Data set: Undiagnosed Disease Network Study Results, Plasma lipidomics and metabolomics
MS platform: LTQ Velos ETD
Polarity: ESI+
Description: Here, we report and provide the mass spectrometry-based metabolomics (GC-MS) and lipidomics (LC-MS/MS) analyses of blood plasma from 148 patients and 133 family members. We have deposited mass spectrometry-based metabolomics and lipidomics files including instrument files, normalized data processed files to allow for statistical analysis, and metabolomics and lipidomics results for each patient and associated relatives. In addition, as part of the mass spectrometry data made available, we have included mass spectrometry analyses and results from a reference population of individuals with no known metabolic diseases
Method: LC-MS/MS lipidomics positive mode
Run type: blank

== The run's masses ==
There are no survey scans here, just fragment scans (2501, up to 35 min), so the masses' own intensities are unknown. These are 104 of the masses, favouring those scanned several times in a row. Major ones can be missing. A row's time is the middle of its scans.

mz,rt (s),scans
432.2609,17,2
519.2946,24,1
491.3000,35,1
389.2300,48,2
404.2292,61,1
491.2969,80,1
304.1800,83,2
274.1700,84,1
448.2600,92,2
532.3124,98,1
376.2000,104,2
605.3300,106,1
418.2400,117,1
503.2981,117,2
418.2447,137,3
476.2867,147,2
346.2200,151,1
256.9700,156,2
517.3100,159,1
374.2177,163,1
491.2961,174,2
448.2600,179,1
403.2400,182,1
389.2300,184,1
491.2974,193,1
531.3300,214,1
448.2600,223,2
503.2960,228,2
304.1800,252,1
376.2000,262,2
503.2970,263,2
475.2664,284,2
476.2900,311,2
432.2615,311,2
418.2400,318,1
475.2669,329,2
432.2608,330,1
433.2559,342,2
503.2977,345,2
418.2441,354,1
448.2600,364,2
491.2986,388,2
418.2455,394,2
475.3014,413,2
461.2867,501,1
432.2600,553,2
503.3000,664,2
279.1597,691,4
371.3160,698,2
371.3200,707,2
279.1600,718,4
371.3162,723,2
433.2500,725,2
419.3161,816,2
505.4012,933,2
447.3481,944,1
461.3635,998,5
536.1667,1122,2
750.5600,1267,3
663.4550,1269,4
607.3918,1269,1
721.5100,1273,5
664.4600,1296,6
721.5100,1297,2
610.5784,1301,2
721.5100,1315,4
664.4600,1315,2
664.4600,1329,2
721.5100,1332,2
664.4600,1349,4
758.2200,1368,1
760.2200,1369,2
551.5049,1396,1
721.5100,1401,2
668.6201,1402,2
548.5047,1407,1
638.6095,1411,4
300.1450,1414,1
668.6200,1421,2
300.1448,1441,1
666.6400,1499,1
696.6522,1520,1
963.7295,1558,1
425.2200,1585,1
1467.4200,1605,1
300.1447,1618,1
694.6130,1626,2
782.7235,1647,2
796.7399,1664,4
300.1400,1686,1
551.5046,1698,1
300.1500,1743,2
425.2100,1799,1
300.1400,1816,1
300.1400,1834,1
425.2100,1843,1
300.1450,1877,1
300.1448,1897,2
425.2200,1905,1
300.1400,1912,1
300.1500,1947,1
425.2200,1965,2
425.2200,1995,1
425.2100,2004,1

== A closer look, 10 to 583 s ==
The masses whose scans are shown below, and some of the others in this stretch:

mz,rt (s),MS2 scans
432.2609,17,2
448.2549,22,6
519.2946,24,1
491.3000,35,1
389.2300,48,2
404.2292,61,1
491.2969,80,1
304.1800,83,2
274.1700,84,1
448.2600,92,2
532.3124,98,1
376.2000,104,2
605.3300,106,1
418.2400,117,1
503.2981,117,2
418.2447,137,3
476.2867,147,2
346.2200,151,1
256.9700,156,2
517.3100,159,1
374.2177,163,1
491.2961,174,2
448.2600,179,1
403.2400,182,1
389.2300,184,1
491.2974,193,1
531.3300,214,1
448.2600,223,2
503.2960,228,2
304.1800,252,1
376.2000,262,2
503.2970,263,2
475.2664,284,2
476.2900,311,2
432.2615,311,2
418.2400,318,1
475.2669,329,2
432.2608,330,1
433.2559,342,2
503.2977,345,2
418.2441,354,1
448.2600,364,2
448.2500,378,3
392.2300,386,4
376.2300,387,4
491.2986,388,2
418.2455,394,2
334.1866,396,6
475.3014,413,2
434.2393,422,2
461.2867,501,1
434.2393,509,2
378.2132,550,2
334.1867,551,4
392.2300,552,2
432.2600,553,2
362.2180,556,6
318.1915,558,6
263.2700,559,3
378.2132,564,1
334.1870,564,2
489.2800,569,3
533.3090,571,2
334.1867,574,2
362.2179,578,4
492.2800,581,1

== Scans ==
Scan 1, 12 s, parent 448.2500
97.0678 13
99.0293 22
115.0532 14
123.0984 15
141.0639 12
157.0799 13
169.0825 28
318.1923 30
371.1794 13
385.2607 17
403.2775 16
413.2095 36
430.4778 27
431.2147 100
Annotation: Unknown.

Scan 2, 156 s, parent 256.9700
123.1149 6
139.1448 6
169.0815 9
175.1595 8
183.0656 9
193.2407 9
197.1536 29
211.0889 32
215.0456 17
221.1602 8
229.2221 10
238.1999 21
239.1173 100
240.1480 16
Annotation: Likely inorganic or metal-containing ion. This scan alone may not settle the call.

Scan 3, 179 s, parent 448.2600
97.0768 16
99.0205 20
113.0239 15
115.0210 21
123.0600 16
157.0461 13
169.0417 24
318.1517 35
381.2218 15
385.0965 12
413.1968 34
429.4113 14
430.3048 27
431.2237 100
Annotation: Low-mass fragments fit 113.0239 C5H5O3+, 97.0768 C5H9N2+.

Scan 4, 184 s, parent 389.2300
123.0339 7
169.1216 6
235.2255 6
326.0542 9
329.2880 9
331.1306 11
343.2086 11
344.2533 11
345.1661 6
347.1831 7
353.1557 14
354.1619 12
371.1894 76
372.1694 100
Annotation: Best ion formula, uncertain: C21H34NaO5+. This scan alone may not settle the call. Much of the strong signal is not assigned to this ion.

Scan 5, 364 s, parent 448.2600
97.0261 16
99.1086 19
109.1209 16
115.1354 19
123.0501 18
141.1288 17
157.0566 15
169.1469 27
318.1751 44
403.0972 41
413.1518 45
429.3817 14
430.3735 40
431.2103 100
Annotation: Not annotated.

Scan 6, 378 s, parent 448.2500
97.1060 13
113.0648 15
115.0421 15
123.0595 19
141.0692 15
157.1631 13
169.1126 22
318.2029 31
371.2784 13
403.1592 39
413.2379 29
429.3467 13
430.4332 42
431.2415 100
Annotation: Low-mass fragments fit 141.0692 C11H9+.

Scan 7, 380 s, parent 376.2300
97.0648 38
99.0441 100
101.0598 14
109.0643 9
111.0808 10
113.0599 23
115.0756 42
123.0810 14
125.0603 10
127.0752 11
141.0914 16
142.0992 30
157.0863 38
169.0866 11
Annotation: Ranked ion formulas (unconfirmed): C16H35NNaO7+, score 0.76. If right, neutral C16H35NO7, [M+Na]+. Under C16H35NNaO7+: fragments: 169.0866 C9H13O3+, 157.0863 C8H13O3+, 141.0914 C8H13O2+, 127.0752 C7H11O2+, 125.0603 C7H9O2+, 123.0810 C8H11O+, 115.0756 C6H11O2+, 113.0599 C6H9O2+, 111.0808 C7H11O+, 109.0643 C7H9O+, 101.0598 C5H9O2+, 99.0441 C5H7O2+, 97.0648 C6H9O+.

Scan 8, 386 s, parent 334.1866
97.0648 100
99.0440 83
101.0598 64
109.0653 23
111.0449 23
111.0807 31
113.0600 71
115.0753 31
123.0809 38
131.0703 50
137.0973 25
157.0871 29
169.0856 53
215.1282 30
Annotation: Ion C15H28NO7+, likely [M+NH4]+ of C15H24O7; structure open. This scan alone may not settle the call.
Fragment ions:
- 97.0648 C6H9O+
- 99.0440 C5H7O2+
- 101.0598 C5H9O2+
- 109.0653 C7H9O+
- 111.0449 C6H7O2+
- 111.0807 C7H11O+
- 113.0600 C6H9O2+
- 115.0753 C6H11O2+
- 123.0809 C8H11O+
- 131.0703 C6H11O3+
- 169.0856 C9H13O3+
- 215.1282 C11H19O4+

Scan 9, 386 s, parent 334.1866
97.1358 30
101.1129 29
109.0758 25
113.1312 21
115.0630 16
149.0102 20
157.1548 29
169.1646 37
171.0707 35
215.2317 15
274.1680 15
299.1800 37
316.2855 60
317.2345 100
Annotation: The ion is C15H28NO7+. This scan alone may not settle the call. Much of the strong signal is not assigned to this ion.

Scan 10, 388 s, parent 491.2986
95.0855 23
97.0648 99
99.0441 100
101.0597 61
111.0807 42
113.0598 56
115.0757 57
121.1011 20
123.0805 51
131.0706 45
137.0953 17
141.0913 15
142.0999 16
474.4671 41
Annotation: Best ion formula, uncertain: C23H43N2O9+.
Fragment ions:
- 95.0855 C7H11+
- 97.0648 C6H9O+
- 99.0441 C5H7O2+
- 101.0597 C5H9O2+
- 111.0807 C7H11O+
- 113.0598 C6H9O2+
- 115.0757 C6H11O2+
- 121.1011 C9H13+
- 123.0805 C8H11O+
- 131.0706 C6H11O3+
- 137.0953 C9H13O+
- 141.0913 C8H13O2+

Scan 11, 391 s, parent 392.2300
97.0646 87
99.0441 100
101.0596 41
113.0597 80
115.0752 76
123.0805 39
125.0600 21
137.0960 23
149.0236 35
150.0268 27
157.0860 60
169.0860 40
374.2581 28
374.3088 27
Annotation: Best ion formula, uncertain: C18H34NO8+.
Fragment ions:
- 97.0646 C6H9O+
- 99.0441 C5H7O2+
- 101.0596 C5H9O2+
- 113.0597 C6H9O2+
- 115.0752 C6H11O2+
- 123.0805 C8H11O+
- 125.0600 C7H9O2+
- 137.0960 C9H13O+
- 149.0236 C8H5O3+
- 157.0860 C8H13O3+
- 169.0860 C9H13O3+

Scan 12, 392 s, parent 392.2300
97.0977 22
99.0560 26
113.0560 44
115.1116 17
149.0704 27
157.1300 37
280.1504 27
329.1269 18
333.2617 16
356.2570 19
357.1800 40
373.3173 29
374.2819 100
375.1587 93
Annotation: Best ion formula, uncertain: C18H34NO8+. This scan alone may not settle the call. Much of the strong signal is not assigned to this ion.

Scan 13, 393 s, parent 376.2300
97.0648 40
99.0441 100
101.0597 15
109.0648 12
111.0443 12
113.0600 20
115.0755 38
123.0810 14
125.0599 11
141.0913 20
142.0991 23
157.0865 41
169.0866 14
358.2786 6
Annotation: Ranked ion formulas (unconfirmed): C16H35NNaO7+, score 0.78. If right, neutral C16H35NO7, [M+Na]+. Under C16H35NNaO7+: fragments: 169.0866 C9H13O3+, 157.0865 C8H13O3+, 141.0913 C8H13O2+, 125.0599 C7H9O2+, 123.0810 C8H11O+, 115.0755 C6H11O2+, 113.0600 C6H9O2+, 111.0443 C6H7O2+, 109.0648 C7H9O+, 101.0597 C5H9O2+, 99.0441 C5H7O2+, 97.0648 C6H9O+.

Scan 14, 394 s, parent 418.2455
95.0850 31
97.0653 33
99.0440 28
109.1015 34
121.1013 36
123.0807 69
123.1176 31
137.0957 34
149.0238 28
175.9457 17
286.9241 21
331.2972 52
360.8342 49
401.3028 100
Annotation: Best ion formula, uncertain: C20H36NO8+. This scan alone may not settle the call.
Fragment ions:
- 95.0850 C7H11+
- 97.0653 C6H9O+
- 99.0440 C5H7O2+
- 109.1015 C8H13+
- 121.1013 C9H13+
- 123.0807 C8H11O+
- 123.1176 C9H15+
- 137.0957 C9H13O+
- 149.0238 C8H5O3+

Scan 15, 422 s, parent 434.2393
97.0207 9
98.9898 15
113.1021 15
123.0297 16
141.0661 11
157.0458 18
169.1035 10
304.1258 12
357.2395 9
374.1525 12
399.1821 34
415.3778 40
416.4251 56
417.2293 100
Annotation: Best ion formula, uncertain: C20H36NO9+. This scan alone may not settle the call. Much of the strong signal is not assigned to this ion.

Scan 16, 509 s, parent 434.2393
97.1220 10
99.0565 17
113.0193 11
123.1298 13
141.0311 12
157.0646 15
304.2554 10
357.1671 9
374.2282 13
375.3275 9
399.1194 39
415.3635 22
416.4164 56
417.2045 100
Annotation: Best ion formula, uncertain: C20H36NO9+. This scan alone may not settle the call. Much of the strong signal is not assigned to this ion.

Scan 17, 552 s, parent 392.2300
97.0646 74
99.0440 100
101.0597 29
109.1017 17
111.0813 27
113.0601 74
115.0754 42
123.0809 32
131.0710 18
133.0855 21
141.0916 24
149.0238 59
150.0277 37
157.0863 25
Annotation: Best ion formula, uncertain: C18H34NO8+. This scan alone may not settle the call.
Fragment ions:
- 97.0646 C6H9O+
- 99.0440 C5H7O2+
- 101.0597 C5H9O2+
- 109.1017 C8H13+
- 111.0813 C7H11O+
- 113.0601 C6H9O2+
- 115.0754 C6H11O2+
- 123.0809 C8H11O+
- 131.0710 C6H11O3+
- 133.0855 C6H13O3+
- 141.0916 C8H13O2+
- 149.0238 C8H5O3+
- 157.0863 C8H13O3+

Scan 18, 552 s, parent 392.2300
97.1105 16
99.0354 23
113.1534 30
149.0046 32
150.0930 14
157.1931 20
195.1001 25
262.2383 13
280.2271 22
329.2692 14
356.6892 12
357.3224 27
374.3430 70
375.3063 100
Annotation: Best ion formula, uncertain: C18H34NO8+. This scan alone may not settle the call. Much of the strong signal is not assigned to this ion.

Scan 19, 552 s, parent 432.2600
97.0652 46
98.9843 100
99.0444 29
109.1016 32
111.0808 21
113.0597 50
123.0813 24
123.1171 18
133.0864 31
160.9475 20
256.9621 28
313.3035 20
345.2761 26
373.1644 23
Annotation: Best ion formula, uncertain: C21H38NO8+.
Fragment ions:
- 97.0652 C6H9O+
- 99.0444 C5H7O2+
- 109.1016 C8H13+
- 111.0808 C7H11O+
- 113.0597 C6H9O2+
- 123.0813 C8H11O+
- 123.1171 C9H15+
- 133.0864 C6H13O3+

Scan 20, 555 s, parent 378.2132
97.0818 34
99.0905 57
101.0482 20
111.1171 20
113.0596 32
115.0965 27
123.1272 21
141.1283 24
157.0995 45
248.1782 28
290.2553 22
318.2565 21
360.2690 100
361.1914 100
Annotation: Low-mass fragments fit 141.1283 C9H17O+, 111.1171 C8H15+.

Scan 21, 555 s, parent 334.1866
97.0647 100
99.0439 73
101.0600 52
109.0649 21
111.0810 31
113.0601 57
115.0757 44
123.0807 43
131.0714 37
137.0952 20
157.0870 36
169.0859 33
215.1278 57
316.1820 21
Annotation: Best ion formula, uncertain: C15H28NO7+. This spectrum alone may not be enough to confirm it.
Fragment ions:
- 97.0647 C6H9O+
- 99.0439 C5H7O2+
- 101.0600 C5H9O2+
- 109.0649 C7H9O+
- 111.0810 C7H11O+
- 113.0601 C6H9O2+
- 115.0757 C6H11O2+
- 123.0807 C8H11O+
- 131.0714 C6H11O3+
- 157.0870 C8H13O3+
- 169.0859 C9H13O3+
- 215.1278 C11H19O4+

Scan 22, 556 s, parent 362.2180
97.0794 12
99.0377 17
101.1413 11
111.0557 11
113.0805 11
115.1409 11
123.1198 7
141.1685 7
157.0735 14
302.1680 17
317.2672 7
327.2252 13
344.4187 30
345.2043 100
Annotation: The ion is C17H32NO7+. This scan alone may not settle the call. Much of the strong signal is not assigned to this ion.

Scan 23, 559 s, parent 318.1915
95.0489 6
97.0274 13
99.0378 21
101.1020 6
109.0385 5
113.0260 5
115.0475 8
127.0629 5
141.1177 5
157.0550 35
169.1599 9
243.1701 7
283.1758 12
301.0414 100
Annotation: The ion is C15H28NO6+. This scan alone may not settle the call. Much of the strong signal is not assigned to this ion.

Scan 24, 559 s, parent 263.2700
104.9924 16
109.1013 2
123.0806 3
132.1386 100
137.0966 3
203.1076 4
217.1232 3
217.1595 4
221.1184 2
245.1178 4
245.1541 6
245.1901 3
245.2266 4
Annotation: Best ion formula, uncertain: C14H35N2O2+.
Fragment ions:
- 132.1386 C7H18NO+

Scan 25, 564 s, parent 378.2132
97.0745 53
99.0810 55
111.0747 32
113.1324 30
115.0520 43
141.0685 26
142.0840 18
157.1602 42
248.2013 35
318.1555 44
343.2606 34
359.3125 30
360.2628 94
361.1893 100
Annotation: Low-mass fragments fit 113.1324 C8H17+, 99.0810 C6H11O+.

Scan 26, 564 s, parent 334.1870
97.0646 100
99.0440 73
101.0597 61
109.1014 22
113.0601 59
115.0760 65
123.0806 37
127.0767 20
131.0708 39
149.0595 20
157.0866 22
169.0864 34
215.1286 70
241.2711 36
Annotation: Best ion formula, uncertain: C15H28NO7+. This spectrum alone may not be enough to confirm it.
Fragment ions:
- 97.0646 C6H9O+
- 99.0440 C5H7O2+
- 101.0597 C5H9O2+
- 109.1014 C8H13+
- 113.0601 C6H9O2+
- 115.0760 C6H11O2+
- 123.0806 C8H11O+
- 131.0708 C6H11O3+
- 149.0595 C9H9O2+
- 157.0866 C8H13O3+
- 169.0864 C9H13O3+
- 215.1286 C11H19O4+

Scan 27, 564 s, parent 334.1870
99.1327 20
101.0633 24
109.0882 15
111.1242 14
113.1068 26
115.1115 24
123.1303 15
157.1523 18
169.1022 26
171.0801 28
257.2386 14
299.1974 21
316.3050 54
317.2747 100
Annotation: Low-mass fragments fit 113.1068 C6H13N2+.

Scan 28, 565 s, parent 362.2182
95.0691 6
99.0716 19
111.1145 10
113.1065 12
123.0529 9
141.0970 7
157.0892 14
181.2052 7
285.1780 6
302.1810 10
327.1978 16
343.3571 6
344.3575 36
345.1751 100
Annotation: The ion is C17H32NO7+. This scan alone may not settle the call.

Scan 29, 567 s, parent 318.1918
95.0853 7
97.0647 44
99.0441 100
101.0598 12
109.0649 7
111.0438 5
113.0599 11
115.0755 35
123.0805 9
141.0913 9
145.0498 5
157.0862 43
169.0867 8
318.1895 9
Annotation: Ion C15H28NO6+, likely [M+NH4]+ of C15H24O6; structure open.
Fragment ions:
- 95.0853 C7H11+
- 97.0647 C6H9O+
- 99.0441 C5H7O2+
- 101.0598 C5H9O2+
- 109.0649 C7H9O+
- 111.0438 C6H7O2+
- 113.0599 C6H9O2+
- 115.0755 C6H11O2+
- 123.0805 C8H11O+
- 141.0913 C8H13O2+
- 145.0498 C6H9O4+
- 157.0862 C8H13O3+
- 169.0867 C9H13O3+
- 318.1895 C15H28NO6+ (precursor)
Chance of each structure for C15H24O6 [M+NH4]+:
- CC=COC1C(C2COC(C)(C)O2)OC2OC(C)(C)OC21, p=0.11
- something else, p=0.89

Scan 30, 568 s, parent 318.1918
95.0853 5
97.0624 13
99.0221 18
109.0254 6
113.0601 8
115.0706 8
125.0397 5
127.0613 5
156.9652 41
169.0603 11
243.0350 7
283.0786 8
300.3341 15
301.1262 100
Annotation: The ion is C15H28NO6+. This scan alone may not settle the call. Much of the strong signal is not assigned to this ion.

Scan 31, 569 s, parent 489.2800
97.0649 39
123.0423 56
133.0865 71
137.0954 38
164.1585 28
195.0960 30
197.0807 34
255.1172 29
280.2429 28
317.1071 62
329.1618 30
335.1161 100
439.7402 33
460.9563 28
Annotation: Low-mass fragments fit 133.0865 C6H13O3+, 97.0649 C6H9O+.

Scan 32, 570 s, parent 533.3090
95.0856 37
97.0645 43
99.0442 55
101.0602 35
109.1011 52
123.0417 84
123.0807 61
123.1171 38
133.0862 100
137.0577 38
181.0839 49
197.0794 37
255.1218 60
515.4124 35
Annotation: Best ion formula, uncertain: C28H46NaO8+.
Fragment ions:
- 95.0856 C7H11+
- 97.0645 C6H9O+
- 99.0442 C5H7O2+
- 101.0602 C5H9O2+
- 109.1011 C8H13+
- 123.0417 C5H8NaO2+
- 123.0807 C8H11O+
- 123.1171 C9H15+
- 137.0577 C6H10NaO2+
- 181.0839 C8H14NaO3+
- 197.0794 C8H14NaO4+

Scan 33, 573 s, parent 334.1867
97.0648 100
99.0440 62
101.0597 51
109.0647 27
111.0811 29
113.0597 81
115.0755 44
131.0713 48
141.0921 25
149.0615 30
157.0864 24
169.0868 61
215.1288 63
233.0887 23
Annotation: Best ion formula, uncertain: C15H28NO7+. This spectrum alone may not be enough to confirm it.
Fragment ions:
- 97.0648 C6H9O+
- 99.0440 C5H7O2+
- 101.0597 C5H9O2+
- 109.0647 C7H9O+
- 111.0811 C7H11O+
- 113.0597 C6H9O2+
- 115.0755 C6H11O2+
- 131.0713 C6H11O3+
- 141.0921 C8H13O2+
- 157.0864 C8H13O3+
- 169.0868 C9H13O3+
- 215.1288 C11H19O4+

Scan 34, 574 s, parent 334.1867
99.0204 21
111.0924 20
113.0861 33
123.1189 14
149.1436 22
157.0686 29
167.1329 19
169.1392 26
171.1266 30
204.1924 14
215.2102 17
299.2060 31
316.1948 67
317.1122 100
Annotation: Low-mass fragments fit 111.0924 C6H11N2+.

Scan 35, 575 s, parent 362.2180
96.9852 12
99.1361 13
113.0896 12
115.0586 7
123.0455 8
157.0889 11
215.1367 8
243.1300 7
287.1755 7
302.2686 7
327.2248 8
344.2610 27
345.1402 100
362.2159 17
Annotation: The ion is C17H32NO7+. This scan alone may not settle the call. Much of the strong signal is not assigned to this ion.

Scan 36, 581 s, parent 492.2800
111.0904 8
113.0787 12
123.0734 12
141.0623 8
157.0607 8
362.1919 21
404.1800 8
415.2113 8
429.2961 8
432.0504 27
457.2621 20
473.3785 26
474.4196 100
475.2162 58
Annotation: Low-mass fragments fit 157.0607 C6H9N2O3+.

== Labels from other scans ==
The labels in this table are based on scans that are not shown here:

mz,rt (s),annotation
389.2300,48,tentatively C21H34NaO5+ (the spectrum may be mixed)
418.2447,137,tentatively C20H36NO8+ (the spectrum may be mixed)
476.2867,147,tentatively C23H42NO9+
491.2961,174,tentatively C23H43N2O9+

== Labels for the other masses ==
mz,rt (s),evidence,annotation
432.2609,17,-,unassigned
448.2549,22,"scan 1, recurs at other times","unassigned (perhaps background, or a peak's tail)"
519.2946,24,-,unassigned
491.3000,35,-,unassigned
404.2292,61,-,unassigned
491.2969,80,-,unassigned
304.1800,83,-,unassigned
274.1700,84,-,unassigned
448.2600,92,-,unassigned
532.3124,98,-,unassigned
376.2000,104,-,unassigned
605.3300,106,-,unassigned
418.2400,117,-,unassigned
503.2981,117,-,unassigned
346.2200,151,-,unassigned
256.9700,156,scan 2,probably an inorganic or metal-containing ion
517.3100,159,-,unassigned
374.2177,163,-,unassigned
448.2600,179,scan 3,unassigned
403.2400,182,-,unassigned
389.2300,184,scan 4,tentatively C21H34NaO5+ (the spectrum may be mixed)
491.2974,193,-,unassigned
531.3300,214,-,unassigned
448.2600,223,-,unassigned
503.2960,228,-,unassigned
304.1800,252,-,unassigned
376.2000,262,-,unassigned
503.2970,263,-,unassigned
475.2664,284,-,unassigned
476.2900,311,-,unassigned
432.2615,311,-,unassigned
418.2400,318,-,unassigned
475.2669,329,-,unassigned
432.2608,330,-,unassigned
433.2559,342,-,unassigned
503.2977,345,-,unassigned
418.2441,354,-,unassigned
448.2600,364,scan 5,unassigned
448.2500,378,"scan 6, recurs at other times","unassigned (perhaps background, or a peak's tail)"
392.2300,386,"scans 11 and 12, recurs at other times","tentatively C18H34NO8+ (perhaps background, or a peak's tail)"
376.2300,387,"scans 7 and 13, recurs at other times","unassigned (perhaps background, or a peak's tail)"
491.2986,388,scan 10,tentatively C23H43N2O9+
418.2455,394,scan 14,tentatively C20H36NO8+
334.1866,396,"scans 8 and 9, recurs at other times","probably C15H24O7 [M+NH4]+ (perhaps background, or a peak's tail)"
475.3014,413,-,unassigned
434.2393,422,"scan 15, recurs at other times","tentatively C20H36NO9+ (the spectrum may be mixed) (perhaps background, or a peak's tail)"
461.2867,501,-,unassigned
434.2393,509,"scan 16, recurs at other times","tentatively C20H36NO9+ (the spectrum may be mixed) (perhaps background, or a peak's tail)"
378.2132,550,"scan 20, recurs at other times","unassigned (perhaps background, or a peak's tail)"
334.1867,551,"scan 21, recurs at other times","tentatively C15H28NO7+ (perhaps background, or a peak's tail)"
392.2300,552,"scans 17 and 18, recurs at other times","tentatively C18H34NO8+ (perhaps background, or a peak's tail)"
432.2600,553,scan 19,tentatively C21H38NO8+
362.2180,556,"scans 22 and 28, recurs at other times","probably C17H32NO7+ (the spectrum may be mixed) (perhaps background, or a peak's tail)"
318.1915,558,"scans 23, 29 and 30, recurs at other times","probably C15H24O6 [M+NH4]+ (perhaps background, or a peak's tail)"
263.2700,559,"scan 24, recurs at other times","tentatively C14H35N2O2+ (perhaps background, or a peak's tail)"
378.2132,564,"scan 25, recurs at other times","unassigned (perhaps background, or a peak's tail)"
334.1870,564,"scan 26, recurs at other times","tentatively C15H28NO7+ (perhaps background, or a peak's tail)"
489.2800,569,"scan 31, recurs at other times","unassigned (perhaps background, or a peak's tail)"
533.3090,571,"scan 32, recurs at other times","tentatively C28H46NaO8+ (perhaps background, or a peak's tail)"
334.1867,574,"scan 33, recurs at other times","tentatively C15H28NO7+ (perhaps background, or a peak's tail)"
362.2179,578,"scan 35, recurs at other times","probably C17H32NO7+ (the spectrum may be mixed) (perhaps background, or a peak's tail)"
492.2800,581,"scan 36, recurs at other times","unassigned (perhaps background, or a peak's tail)"